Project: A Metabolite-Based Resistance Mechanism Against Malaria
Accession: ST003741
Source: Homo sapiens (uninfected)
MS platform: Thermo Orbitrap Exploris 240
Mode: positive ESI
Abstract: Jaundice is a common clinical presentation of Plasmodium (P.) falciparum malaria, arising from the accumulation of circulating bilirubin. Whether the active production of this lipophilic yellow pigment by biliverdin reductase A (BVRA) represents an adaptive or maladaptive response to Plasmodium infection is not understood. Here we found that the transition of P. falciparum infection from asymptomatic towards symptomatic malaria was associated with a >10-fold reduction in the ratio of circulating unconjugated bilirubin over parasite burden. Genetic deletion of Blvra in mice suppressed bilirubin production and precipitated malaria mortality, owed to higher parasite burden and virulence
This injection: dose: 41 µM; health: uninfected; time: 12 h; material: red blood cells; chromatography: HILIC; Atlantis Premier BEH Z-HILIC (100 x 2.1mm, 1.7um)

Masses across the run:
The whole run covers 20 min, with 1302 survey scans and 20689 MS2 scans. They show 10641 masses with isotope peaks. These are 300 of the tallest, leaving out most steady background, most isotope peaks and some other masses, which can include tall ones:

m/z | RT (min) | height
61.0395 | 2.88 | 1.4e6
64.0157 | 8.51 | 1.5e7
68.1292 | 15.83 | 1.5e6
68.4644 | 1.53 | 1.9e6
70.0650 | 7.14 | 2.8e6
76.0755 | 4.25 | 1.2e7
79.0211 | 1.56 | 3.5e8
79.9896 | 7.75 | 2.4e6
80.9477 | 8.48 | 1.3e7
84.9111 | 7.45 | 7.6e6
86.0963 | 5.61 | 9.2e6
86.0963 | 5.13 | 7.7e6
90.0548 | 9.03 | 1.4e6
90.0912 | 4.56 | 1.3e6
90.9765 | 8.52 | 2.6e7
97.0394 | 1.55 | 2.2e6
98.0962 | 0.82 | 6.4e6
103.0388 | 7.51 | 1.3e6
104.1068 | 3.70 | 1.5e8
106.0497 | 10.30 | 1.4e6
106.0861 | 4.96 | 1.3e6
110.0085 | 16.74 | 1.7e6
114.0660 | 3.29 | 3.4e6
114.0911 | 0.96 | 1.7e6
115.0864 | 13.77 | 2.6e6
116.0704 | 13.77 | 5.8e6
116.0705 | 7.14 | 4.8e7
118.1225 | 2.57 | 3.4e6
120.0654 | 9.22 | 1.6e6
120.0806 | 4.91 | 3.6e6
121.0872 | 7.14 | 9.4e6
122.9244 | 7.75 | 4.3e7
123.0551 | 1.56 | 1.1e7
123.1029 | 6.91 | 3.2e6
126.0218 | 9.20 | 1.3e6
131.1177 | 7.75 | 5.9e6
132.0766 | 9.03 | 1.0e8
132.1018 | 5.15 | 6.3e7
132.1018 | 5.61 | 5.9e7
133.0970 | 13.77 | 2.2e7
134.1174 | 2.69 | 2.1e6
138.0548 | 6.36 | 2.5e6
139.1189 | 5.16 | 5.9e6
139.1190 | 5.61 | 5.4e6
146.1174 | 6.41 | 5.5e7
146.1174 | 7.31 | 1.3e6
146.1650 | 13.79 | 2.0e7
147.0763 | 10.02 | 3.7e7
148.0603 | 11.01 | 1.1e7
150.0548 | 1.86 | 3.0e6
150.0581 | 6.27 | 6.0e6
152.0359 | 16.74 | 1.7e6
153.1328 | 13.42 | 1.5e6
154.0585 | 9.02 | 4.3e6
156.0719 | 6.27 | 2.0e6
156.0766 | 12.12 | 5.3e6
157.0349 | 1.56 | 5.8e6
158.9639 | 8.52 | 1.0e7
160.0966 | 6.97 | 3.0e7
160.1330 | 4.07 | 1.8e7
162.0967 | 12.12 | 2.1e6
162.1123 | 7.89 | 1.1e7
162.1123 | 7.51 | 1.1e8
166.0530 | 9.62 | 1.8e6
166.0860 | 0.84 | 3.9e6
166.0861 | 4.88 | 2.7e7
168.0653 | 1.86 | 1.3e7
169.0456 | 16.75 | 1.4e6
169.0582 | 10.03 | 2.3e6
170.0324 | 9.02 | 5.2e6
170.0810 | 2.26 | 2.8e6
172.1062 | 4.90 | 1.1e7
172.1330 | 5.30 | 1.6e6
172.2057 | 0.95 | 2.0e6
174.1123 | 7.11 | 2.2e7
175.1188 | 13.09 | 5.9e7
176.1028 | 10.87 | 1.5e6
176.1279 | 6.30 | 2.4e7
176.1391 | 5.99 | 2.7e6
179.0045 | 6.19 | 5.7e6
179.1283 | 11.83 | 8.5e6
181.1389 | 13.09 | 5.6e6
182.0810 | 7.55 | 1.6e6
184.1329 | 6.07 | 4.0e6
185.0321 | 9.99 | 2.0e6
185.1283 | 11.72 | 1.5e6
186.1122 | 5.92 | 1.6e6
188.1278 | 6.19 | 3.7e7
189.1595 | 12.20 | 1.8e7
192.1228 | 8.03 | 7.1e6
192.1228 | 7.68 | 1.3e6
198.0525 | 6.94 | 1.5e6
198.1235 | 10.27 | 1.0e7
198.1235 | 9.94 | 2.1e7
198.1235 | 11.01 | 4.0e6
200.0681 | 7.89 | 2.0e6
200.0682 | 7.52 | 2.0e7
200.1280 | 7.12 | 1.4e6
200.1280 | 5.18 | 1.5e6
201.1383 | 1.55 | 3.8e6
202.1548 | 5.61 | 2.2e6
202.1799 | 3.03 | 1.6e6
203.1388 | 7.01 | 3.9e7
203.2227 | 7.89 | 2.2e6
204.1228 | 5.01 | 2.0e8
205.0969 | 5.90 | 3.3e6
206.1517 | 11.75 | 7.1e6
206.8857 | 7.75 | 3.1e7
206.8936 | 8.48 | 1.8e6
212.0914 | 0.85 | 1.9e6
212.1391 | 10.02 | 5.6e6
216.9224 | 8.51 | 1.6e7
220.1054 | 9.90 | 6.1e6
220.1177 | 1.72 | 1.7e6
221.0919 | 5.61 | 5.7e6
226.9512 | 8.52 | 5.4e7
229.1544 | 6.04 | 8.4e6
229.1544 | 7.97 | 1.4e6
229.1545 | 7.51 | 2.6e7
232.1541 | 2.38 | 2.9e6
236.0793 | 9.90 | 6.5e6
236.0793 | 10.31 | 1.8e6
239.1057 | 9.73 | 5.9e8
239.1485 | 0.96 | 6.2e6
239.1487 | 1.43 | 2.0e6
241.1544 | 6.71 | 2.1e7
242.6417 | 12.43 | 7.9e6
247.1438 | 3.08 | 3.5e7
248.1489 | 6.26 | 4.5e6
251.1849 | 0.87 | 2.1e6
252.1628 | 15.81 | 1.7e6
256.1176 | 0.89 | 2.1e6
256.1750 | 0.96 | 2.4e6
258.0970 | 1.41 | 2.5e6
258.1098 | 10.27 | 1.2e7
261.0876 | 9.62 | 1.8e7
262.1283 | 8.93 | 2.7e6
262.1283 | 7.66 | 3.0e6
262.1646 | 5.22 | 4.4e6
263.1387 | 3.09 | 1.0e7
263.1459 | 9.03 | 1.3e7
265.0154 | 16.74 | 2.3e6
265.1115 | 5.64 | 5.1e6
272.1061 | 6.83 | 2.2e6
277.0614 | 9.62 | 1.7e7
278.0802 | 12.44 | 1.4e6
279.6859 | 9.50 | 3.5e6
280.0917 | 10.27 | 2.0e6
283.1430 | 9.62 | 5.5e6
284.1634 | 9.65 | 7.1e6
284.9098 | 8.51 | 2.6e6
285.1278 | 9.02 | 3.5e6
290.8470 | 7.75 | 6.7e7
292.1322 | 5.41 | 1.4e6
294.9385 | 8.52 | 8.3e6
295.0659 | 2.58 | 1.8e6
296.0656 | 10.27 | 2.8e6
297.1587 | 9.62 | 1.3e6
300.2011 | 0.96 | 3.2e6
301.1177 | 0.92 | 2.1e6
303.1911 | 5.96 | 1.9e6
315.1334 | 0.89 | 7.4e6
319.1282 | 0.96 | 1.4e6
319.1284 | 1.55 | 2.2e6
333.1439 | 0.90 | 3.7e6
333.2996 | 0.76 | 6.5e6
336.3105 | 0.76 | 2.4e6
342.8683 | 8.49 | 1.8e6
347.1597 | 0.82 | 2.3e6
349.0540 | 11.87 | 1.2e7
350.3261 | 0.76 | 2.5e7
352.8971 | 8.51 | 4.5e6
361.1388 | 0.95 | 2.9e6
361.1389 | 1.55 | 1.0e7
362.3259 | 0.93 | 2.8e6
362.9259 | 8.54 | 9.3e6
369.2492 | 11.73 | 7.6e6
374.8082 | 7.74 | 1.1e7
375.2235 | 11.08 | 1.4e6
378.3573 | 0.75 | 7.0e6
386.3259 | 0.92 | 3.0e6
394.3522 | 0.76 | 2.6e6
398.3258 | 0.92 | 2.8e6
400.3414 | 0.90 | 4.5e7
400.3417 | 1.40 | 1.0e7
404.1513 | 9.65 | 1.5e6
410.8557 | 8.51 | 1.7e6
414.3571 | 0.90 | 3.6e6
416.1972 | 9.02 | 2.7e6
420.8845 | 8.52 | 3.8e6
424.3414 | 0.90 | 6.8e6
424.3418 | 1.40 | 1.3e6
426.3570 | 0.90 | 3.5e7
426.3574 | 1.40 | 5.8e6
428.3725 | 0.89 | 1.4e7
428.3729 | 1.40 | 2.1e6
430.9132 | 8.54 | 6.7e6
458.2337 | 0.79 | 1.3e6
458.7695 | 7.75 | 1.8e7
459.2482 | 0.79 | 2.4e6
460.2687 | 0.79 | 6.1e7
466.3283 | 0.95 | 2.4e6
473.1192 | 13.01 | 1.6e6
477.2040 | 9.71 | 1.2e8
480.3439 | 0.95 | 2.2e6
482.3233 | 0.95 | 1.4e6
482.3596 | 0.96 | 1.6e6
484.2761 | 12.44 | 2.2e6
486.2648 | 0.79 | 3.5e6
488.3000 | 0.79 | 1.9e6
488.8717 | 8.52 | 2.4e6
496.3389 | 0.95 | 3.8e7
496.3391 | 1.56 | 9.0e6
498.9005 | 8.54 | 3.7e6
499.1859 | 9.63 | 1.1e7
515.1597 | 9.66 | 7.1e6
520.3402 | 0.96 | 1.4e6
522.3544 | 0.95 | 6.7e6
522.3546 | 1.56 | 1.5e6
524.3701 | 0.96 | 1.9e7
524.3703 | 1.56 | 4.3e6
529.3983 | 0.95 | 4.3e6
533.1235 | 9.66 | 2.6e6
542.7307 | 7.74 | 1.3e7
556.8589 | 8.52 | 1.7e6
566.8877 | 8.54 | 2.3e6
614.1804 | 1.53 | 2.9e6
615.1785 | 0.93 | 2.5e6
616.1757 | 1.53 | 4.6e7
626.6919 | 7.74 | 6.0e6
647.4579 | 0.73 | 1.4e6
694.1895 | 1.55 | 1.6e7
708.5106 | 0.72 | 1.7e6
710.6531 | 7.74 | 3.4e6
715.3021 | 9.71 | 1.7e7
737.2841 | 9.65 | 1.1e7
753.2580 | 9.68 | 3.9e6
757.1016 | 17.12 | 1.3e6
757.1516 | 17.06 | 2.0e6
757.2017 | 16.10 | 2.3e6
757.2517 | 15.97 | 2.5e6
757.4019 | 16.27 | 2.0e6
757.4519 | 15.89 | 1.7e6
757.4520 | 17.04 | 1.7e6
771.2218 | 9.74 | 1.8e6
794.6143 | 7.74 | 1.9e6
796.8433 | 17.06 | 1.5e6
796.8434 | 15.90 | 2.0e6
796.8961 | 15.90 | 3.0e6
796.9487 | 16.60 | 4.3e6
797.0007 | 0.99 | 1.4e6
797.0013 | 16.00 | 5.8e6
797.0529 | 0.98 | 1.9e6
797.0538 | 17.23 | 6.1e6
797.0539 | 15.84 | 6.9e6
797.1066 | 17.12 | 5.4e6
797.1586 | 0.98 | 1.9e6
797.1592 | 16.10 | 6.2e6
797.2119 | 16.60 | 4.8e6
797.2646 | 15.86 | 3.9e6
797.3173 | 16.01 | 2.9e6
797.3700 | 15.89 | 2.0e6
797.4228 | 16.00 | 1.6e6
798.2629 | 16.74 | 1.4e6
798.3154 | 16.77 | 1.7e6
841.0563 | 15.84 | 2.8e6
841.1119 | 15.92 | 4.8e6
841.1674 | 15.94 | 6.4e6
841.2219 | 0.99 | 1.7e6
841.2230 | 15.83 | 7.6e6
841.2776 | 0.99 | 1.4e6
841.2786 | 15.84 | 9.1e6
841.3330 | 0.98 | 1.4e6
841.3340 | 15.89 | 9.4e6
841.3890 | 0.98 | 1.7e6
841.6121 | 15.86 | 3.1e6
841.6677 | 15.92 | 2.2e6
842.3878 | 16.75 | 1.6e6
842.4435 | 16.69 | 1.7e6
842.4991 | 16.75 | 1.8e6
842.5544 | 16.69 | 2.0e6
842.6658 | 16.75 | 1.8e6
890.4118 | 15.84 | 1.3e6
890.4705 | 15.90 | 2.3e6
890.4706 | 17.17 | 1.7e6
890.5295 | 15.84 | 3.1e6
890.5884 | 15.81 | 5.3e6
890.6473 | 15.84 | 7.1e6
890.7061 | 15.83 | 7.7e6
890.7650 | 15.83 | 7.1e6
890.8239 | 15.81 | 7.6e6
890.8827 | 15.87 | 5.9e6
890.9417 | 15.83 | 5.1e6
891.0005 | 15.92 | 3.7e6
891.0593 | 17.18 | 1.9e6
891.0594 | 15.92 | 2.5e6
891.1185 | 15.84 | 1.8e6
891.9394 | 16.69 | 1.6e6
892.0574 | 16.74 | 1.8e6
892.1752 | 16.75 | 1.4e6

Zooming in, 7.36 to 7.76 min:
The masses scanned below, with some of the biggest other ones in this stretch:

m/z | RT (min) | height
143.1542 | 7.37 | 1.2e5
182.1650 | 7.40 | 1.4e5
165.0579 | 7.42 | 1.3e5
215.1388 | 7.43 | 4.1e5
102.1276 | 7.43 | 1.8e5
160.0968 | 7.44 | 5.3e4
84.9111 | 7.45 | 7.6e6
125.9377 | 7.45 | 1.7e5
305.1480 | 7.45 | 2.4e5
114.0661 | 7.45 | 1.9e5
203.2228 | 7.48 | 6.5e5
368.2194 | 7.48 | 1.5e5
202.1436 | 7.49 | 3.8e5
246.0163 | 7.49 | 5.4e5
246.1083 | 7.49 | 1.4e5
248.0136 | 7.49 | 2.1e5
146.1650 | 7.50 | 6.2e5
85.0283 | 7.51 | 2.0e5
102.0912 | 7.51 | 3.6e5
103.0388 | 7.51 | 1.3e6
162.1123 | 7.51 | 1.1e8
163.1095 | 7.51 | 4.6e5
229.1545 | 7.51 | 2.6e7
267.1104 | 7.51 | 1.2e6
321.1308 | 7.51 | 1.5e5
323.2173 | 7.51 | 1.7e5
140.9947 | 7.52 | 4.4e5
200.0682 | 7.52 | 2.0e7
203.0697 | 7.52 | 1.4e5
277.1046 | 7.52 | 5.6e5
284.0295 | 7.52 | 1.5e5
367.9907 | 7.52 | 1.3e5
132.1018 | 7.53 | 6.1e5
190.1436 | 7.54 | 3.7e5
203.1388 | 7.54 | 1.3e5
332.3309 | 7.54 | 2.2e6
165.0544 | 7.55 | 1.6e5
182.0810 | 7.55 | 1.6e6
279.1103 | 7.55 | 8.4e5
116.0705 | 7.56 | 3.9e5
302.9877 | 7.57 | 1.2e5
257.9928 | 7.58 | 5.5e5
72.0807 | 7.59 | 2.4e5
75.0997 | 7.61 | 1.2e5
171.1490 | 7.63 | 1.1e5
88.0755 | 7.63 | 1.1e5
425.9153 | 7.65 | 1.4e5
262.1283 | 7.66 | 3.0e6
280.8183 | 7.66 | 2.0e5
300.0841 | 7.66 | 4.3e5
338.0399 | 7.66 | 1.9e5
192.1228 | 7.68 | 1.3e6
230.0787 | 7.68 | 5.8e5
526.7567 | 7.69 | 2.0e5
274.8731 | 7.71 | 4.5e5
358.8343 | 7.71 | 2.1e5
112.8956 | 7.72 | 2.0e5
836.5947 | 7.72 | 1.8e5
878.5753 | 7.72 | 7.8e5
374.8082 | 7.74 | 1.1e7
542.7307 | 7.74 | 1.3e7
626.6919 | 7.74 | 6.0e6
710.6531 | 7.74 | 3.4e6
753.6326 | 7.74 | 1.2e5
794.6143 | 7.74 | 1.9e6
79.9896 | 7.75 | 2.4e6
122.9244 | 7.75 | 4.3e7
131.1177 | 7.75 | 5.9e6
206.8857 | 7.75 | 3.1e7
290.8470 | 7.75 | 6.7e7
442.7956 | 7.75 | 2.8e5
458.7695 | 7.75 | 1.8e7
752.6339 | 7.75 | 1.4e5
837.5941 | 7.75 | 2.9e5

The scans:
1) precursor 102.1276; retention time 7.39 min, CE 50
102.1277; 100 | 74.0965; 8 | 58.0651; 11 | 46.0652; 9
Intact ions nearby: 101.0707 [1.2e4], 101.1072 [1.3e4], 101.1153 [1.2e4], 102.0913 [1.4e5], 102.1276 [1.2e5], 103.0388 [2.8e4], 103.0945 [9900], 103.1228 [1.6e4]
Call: Likely Triethylamine, CCN(CC)CC (C6H15N, [M+H]+). Likely class: Organonitrogen compounds. The spectrum may be mixed.
Ranked candidates for C6H15N [M+H]+: Triethylamine, CCN(CC)CC: 71%; not listed: 29%
Assigned peaks: 46.0652: C2H8N+; 58.0651: C3H8N+; 74.0965: C4H12N+; 102.1277: precursor

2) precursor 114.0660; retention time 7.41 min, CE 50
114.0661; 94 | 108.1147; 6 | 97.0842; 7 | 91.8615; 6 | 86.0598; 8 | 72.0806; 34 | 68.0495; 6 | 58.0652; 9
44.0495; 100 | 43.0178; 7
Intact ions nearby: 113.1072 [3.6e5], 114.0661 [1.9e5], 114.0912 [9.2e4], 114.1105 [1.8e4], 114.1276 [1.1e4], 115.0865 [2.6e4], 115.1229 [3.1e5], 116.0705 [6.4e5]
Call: Likely Creatinine, CN1CC(=O)NC1=N (C4H7N3O, [M+H]+).
Ranked candidates for C4H7N3O [M+H]+: Creatinine, CN1CC(=O)NC1=N: 86%; not listed: 14%
Assigned peaks: 43.0178: C2H3O+; 44.0495: C2H6N+; 58.0652: C3H8N+; 114.0661: precursor

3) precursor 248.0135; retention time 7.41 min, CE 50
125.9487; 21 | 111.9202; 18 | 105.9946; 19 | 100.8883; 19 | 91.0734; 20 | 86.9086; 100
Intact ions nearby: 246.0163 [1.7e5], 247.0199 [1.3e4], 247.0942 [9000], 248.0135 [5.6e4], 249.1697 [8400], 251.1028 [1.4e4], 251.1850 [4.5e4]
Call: Likely inorganic or metal-containing ion.

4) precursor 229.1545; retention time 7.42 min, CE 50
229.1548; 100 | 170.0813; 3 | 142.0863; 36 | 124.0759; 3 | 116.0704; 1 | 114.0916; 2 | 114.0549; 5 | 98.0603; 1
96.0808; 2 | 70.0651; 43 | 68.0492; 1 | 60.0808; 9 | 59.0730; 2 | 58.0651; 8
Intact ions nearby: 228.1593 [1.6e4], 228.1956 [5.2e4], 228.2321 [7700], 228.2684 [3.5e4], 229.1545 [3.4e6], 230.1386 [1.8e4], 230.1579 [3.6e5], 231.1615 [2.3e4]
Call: [M]+ of C11H21N2O3; best candidate, uncertain: Tmap, CC(C(=O)N1CCCC1C(=O)[O-])[N+](C)(C)C.
Ranked candidates for C11H20N2O3 [M]+: Tmap, CC(C(=O)N1CCCC1C(=O)[O-])[N+](C)(C)C: 70%; not listed: 30%
Assigned peaks: 58.0651: C3H8N+; 60.0808: C3H10N+; 70.0651: C4H8N+; 96.0808: C6H10N+; 114.0549: C5H8NO2+; 114.0916: C6H12NO+; 124.0759: C7H10NO+; 142.0863: C7H12NO2+; 170.0813: C8H12NO3+; 229.1548: precursor

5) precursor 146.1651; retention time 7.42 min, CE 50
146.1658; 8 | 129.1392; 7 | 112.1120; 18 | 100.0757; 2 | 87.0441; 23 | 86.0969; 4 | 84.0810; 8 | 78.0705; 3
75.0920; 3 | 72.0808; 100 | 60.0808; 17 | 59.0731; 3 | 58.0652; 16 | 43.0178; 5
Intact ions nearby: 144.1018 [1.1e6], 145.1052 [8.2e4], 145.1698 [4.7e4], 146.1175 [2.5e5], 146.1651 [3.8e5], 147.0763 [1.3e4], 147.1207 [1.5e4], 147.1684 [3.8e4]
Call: Likely spermidine, NCCCCNCCCN (C7H19N3, [M+H]+). Likely class: Organonitrogen compounds.
Ranked candidates for C7H19N3 [M+H]+: spermidine, NCCCCNCCCN: 89%; not listed: 11%
Assigned peaks: 58.0652: C3H8N+; 60.0808: C3H10N+; 72.0808: C4H10N+ (piece *CCCCN); 129.1392: C7H17N2+; 146.1658: precursor

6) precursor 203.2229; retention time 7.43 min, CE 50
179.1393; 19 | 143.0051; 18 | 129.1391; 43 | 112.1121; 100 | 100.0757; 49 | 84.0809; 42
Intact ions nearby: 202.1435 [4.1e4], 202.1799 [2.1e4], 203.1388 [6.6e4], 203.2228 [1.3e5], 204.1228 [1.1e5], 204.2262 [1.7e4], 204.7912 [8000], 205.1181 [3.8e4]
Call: Composition C10H27N4+; not identified further. This scan alone may not settle the call. Some main peaks are unassigned, so the spectrum may be mixed.

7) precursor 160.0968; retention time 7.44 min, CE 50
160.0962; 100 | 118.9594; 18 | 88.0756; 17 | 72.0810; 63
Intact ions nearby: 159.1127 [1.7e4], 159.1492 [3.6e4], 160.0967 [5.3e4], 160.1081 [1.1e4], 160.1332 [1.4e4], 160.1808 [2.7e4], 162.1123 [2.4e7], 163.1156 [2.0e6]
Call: Best ion formula, uncertain: C7H14NO3+.
Assigned peaks: 72.0810: C4H10N+; 88.0756: C4H10NO+; 160.0962: precursor

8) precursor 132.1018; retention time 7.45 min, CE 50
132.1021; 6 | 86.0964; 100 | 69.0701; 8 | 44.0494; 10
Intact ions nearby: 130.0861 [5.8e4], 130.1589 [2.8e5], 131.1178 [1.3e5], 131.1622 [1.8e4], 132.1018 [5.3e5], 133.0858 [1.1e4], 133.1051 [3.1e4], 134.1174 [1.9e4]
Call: Likely Leucine, CC(C)CC(N)C(=O)O or a close isomer (C6H13NO2, [M+H]+).
Assigned peaks: 44.0494: C2H6N+; 69.0701: C5H9+; 86.0964: C5H12N+; 132.1021: precursor

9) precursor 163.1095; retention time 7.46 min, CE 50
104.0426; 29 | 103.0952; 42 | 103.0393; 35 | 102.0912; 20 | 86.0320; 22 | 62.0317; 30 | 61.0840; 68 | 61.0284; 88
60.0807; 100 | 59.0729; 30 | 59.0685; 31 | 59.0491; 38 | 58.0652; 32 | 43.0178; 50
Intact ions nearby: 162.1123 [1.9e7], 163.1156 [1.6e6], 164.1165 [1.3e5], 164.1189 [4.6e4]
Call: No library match. No confident formula. Low-mass fragments fit 103.0393 C4H7O3+, 102.0912 C5H12NO+, 61.0284 C2H5O2+, 60.0807 C3H10N+, 59.0491 C3H7O+, 58.0652 C3H8N+, 43.0178 C2H3O+. The spectrum may be mixed.

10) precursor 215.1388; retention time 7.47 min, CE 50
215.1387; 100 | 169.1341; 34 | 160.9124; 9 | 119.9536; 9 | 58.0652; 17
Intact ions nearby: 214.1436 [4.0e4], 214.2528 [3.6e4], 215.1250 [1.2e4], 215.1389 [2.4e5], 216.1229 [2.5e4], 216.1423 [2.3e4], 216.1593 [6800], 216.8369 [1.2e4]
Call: Composition C10H19N2O3+; not identified further.
Assigned peaks: 58.0652: C3H8N+; 169.1341: C9H17N2O+; 215.1387: precursor

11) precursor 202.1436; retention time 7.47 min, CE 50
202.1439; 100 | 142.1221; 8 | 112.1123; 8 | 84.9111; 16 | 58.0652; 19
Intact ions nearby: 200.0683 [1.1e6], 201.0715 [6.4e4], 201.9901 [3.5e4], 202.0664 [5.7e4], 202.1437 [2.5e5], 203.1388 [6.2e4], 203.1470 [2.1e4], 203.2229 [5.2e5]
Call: Composition C10H20NO3+; not identified further.
Assigned peaks: 58.0652: C3H8N+; 112.1123: C7H14N+; 142.1221: C8H16NO+; 202.1439: precursor

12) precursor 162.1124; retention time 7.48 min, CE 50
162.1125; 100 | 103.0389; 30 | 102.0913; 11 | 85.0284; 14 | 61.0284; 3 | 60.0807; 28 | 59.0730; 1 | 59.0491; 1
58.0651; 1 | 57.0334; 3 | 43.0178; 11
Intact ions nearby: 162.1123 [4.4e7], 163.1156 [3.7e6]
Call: Composition C7H16NO3+; not identified further. Likely class: Organonitrogen compounds.
Assigned peaks: 43.0178: C2H3O+; 57.0334: C3H5O+; 58.0651: C3H8N+; 59.0491: C3H7O+; 60.0807: C3H10N+; 61.0284: C2H5O2+; 85.0284: C4H5O2+; 102.0913: C5H12NO+; 103.0389: C4H7O3+; 162.1125: precursor

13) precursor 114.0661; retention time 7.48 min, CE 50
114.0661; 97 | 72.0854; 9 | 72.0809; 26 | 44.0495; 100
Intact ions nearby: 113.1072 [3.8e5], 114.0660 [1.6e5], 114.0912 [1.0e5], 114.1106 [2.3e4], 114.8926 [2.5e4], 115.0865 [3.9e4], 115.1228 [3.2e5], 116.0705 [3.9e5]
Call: C4H8N3O+; most likely C4H7N3O as [M+H]+. No structure assigned.
Ranked candidates for C4H7N3O [M+H]+: Creatinine, CN1CC(=O)NC1=N: 34%; not listed: 66%
Assigned peaks: 44.0495: C2H6N+; 114.0661: precursor

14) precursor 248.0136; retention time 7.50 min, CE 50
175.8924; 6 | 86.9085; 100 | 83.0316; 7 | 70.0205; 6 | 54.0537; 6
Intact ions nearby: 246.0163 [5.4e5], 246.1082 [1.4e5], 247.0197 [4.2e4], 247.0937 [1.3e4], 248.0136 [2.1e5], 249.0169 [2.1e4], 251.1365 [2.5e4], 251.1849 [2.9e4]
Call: Likely inorganic or metal-containing ion.

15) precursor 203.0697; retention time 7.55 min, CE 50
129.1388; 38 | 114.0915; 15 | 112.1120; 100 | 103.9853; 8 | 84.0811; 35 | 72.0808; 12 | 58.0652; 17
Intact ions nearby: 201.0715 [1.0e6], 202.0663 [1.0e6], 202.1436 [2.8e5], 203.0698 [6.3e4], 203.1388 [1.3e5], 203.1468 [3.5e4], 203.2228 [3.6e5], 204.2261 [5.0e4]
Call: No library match. No confident formula. Low-mass fragments fit 114.0915 C6H12NO+, 84.0811 C5H10N+, 72.0808 C4H10N+, 58.0652 C3H8N+. Often a marker: 84.0811 (lysine or pipecolate immonium); isomers are possible. The spectrum may be mixed.

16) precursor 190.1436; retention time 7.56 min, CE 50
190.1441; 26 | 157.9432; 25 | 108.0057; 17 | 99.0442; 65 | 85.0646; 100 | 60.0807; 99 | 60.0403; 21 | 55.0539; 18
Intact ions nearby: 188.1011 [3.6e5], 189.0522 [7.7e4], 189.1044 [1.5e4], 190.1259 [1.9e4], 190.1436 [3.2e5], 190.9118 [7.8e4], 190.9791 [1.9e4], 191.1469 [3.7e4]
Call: Composition C9H20NO3+; not identified further.
Assigned peaks: 55.0539: C4H7+; 60.0807: C3H10N+; 85.0646: C5H9O+; 99.0442: C5H7O2+; 190.1441: precursor

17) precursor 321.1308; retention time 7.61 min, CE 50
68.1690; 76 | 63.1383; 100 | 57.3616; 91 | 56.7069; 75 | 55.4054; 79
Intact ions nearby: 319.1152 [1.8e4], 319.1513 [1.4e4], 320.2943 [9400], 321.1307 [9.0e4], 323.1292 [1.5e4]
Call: Best ion formula, uncertain: C12H26KO7+. This ion alone may not settle the call. Some main peaks are unassigned, so the spectrum may be mixed.

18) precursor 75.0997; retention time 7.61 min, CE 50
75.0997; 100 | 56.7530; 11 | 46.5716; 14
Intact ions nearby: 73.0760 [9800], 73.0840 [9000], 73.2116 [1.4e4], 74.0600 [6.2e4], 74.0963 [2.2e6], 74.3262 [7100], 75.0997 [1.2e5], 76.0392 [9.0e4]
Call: Composition C4H12N+; not identified further. What was isolated is the M+1 isotope of that ion.

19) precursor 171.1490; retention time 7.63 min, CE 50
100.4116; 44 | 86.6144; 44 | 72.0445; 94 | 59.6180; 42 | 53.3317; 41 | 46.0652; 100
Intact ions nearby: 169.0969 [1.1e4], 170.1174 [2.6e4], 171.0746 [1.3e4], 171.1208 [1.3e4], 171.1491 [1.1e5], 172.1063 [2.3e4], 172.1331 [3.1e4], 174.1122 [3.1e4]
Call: C9H19N2O+; most likely C9H18N2O as [M+H]+. No structure assigned. This scan alone may not settle the call.
Ranked candidates for C9H18N2O [M+H]+: 3-Cyclohexyl-1,1-dimethylurea, CN(C)C(=O)NC1CCCCC1: 14%; not listed: 86%
Assigned peaks: 46.0652: C2H8N+; 72.0445: C3H6NO+

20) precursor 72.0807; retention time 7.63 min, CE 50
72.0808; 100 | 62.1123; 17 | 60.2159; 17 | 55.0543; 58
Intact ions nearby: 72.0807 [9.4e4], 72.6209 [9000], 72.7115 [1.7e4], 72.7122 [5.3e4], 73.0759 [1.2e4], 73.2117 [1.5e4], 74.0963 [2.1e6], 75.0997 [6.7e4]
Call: Composition C4H10N+; not identified further. This scan alone may not settle the call.
Assigned peaks: 55.0543: C4H7+; 72.0808: precursor

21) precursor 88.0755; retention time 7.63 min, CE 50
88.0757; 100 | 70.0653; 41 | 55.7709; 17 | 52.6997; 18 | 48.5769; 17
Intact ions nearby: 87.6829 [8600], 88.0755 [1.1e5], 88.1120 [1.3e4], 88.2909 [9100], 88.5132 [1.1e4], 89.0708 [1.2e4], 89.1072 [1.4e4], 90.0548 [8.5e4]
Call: Composition C4H10NO+; not identified further. This scan alone may not settle the call.

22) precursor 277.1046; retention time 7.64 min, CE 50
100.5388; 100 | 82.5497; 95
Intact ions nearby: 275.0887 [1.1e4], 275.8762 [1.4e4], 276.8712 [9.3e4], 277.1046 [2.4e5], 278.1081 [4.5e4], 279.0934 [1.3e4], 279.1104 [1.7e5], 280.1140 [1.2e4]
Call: Best ion formula, uncertain: C10H22KO6+. This ion alone may not settle the call. Some main peaks are unassigned, so the spectrum may be mixed.

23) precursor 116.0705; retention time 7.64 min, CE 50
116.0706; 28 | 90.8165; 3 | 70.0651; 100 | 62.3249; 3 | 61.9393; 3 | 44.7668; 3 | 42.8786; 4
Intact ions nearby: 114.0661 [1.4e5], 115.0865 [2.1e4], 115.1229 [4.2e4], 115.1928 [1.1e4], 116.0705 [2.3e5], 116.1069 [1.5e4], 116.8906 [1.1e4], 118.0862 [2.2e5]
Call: C5H10NO2+; most likely C5H9NO2 as [M+H]+. No structure assigned. This scan alone may not settle the call.
Ranked candidates for C5H9NO2 [M+H]+: Proline, O=C(O)C1CCCN1: 33%; not listed: 67%
Assigned peaks: 70.0651: C4H8N+; 116.0706: precursor

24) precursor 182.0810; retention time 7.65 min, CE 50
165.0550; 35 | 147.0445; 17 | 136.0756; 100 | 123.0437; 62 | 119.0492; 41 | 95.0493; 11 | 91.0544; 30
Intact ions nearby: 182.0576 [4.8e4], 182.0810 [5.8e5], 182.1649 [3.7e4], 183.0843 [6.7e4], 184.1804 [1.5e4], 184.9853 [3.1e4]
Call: Neutral formula C9H11NO3 ([M+H]+); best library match Tyrosine, SMILES NC(Cc1ccc(O)cc1)C(=O)O.
Assigned peaks: 91.0544: C7H7+; 95.0493: C6H7O+; 119.0492: C8H7O+; 123.0437: C7H7O2+; 136.0756: C8H10NO+; 147.0445: C9H7O2+; 165.0550: C9H9O3+

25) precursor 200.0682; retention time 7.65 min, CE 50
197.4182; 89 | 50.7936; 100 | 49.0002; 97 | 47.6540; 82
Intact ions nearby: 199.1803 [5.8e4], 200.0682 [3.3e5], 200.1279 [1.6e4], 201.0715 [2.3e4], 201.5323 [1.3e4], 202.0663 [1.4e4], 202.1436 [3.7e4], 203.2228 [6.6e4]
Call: Elutes with scan 12, and together they fit one molecule, C7H15NO3, as [M+H]+ there and [M+K]+ here. That would make the ion C7H15KNO3+.

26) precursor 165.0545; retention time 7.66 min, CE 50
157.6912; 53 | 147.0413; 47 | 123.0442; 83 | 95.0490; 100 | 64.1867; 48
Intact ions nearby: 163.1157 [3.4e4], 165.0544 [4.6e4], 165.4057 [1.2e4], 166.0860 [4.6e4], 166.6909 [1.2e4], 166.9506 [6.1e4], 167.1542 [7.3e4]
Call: Appears at about the same time as scan 24, and the two masses fit one molecule, C9H11NO3, as [M+H]+ there and [M+H-NH3]+ here. So this ion is probably C9H9O3+.
Assigned peaks: 95.0490: C6H7O+; 123.0442: C7H7O2+

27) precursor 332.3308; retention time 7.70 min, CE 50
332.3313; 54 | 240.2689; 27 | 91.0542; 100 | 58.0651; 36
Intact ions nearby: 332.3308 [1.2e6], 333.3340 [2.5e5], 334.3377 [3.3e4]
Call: Composition C23H42N+; not identified further.
Assigned peaks: 58.0651: C3H8N+; 91.0542: C7H7+; 240.2689: C16H34N+; 332.3313: precursor

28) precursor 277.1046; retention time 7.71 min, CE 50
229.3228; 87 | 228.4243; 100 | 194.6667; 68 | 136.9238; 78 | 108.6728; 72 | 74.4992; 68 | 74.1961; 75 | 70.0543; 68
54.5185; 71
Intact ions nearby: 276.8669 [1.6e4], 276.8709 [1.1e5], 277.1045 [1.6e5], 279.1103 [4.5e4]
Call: Best ion formula, uncertain: C10H22KO6+. This ion alone may not settle the call. Some main peaks are unassigned, so the spectrum may be mixed.

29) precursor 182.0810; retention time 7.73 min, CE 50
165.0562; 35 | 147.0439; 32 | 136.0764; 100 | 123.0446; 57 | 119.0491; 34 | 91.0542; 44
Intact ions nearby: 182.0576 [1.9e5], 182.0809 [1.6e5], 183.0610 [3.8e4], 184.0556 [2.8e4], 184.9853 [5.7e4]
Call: [M+H]+ of C9H11NO3: Tyrosine, NC(Cc1ccc(O)cc1)C(=O)O.
Ranked candidates for C9H11NO3 [M+H]+: Tyrosine, NC(Cc1ccc(O)cc1)C(=O)O: 91%; not listed: 9%
Assigned peaks: 91.0542: C7H7+ benzyl/tropylium; 119.0491: C8H7O+; 123.0446: C7H7O2+; 136.0764: C8H10NO+ tyrosine immonium; 147.0439: C9H7O2+

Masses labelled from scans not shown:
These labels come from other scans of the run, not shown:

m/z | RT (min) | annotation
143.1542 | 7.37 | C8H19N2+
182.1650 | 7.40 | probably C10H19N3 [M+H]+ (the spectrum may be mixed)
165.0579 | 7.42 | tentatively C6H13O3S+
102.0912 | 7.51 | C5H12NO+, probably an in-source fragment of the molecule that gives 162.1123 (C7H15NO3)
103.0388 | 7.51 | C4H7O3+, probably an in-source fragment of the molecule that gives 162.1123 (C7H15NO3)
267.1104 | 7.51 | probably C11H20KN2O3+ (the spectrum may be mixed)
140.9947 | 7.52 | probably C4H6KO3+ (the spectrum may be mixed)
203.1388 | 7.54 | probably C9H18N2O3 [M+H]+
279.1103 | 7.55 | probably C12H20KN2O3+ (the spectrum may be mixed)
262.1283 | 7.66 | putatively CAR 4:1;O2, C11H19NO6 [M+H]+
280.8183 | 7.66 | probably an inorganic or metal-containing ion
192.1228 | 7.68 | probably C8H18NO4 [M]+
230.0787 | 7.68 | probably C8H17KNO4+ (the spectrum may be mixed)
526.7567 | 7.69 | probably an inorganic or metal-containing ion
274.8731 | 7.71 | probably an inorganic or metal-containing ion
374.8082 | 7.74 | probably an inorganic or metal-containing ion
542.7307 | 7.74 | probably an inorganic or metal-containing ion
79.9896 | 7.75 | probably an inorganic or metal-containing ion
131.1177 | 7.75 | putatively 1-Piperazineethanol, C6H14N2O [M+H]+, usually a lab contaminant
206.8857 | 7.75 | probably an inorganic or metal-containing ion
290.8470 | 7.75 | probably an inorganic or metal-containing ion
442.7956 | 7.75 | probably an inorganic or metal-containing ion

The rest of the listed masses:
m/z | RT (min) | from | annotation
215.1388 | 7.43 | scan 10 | C10H19N2O3+
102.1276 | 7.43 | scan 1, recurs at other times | likely Triethylamine, C6H15N [M+H]+ (the spectrum may be mixed), usually a lab contaminant (perhaps background, or a peak's tail)
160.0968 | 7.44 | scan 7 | tentatively C7H14NO3+
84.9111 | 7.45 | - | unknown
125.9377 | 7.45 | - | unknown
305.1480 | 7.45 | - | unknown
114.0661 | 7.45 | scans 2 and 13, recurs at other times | likely Creatinine, C4H7N3O [M+H]+ (perhaps background, or a peak's tail)
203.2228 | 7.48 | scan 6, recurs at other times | probably C10H27N4+ (the spectrum may be mixed) (perhaps background, or a peak's tail)
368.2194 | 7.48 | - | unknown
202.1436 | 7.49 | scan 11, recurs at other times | C10H20NO3+ (perhaps background, or a peak's tail)
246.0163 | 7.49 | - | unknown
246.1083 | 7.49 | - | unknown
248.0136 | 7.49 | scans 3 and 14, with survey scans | probably an isotope peak of 246.0163
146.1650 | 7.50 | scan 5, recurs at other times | likely spermidine, C7H19N3 [M+H]+ (perhaps background, or a peak's tail)
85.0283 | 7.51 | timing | probably an in-source fragment of the molecule that gives 162.1123 (C7H15NO3)
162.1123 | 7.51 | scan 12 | C7H16NO3+, which with 200.0682, 323.2173, 85.0283, 102.0912 and 103.0388 fits [M+H]+ of C7H15NO3
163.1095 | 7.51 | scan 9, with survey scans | probably an isotope peak of 162.1123
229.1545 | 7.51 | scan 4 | tentatively Tmap, C11H21N2O3 [M]+
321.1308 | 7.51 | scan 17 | tentatively C12H26KO7+ (the spectrum may be mixed)
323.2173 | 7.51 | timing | probably [2M+H]+ of the molecule that gives 162.1123 (C7H15NO3)
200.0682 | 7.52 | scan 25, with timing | probably [M+K]+ of the molecule that gives 162.1123 (C7H15NO3)
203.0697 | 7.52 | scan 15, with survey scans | probably an isotope peak of 200.0682
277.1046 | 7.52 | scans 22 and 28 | tentatively C10H22KO6+ (the spectrum may be mixed)
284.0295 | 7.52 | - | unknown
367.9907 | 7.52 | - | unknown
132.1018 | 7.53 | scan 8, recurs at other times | likely Leucine or an isomer, C6H13NO2 [M+H]+ (perhaps background, or a peak's tail)
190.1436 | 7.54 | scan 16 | C9H20NO3+
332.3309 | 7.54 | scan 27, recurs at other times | C23H42N+ (perhaps background, or a peak's tail)
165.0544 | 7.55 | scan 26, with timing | probably [M+H-NH3]+ of the molecule that gives 182.0810 (putatively Tyrosine)
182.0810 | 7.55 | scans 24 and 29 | putatively Tyrosine, C9H11NO3 [M+H]+
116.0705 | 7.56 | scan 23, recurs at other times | probably C5H9NO2 [M+H]+ (perhaps background, or a peak's tail)
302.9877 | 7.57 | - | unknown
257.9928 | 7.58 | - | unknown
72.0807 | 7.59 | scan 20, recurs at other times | probably C4H10N+ (perhaps background, or a peak's tail)
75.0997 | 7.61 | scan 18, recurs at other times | perhaps an isotope peak of C4H12N+ (perhaps background, or a peak's tail)
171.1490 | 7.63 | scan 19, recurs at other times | probably C9H18N2O [M+H]+ (perhaps background, or a peak's tail)
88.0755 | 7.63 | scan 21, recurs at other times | probably C4H10NO+ (perhaps background, or a peak's tail)
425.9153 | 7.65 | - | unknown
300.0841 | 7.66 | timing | probably [M+K]+ of the molecule that gives 262.1283 (putatively CAR 4:1;O2)
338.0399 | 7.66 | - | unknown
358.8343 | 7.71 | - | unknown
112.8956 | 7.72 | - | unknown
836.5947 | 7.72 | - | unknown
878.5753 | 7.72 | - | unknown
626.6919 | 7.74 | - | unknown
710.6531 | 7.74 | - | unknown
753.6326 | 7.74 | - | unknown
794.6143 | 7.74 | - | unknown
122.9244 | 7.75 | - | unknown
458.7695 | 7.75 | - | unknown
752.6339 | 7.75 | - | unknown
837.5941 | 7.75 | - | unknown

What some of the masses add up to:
- At 7.51 min, 6 masses probably come from one molecule, C7H15NO3: 162.1123 [M+H]+, 200.0682 [M+K]+, 323.2173 [2M+H]+, 85.0283 fragment, 102.0912 fragment and 103.0388 fragment.
- At 7.55 min, 2 masses probably come from one molecule, putatively Tyrosine (C9H11NO3): 182.0810 [M+H]+ and 165.0544 [M+H-NH3]+.
- At 7.66 min, 2 masses probably come from one molecule, putatively CAR 4:1;O2 (C11H19NO6): 262.1283 [M+H]+ and 300.0841 [M+K]+.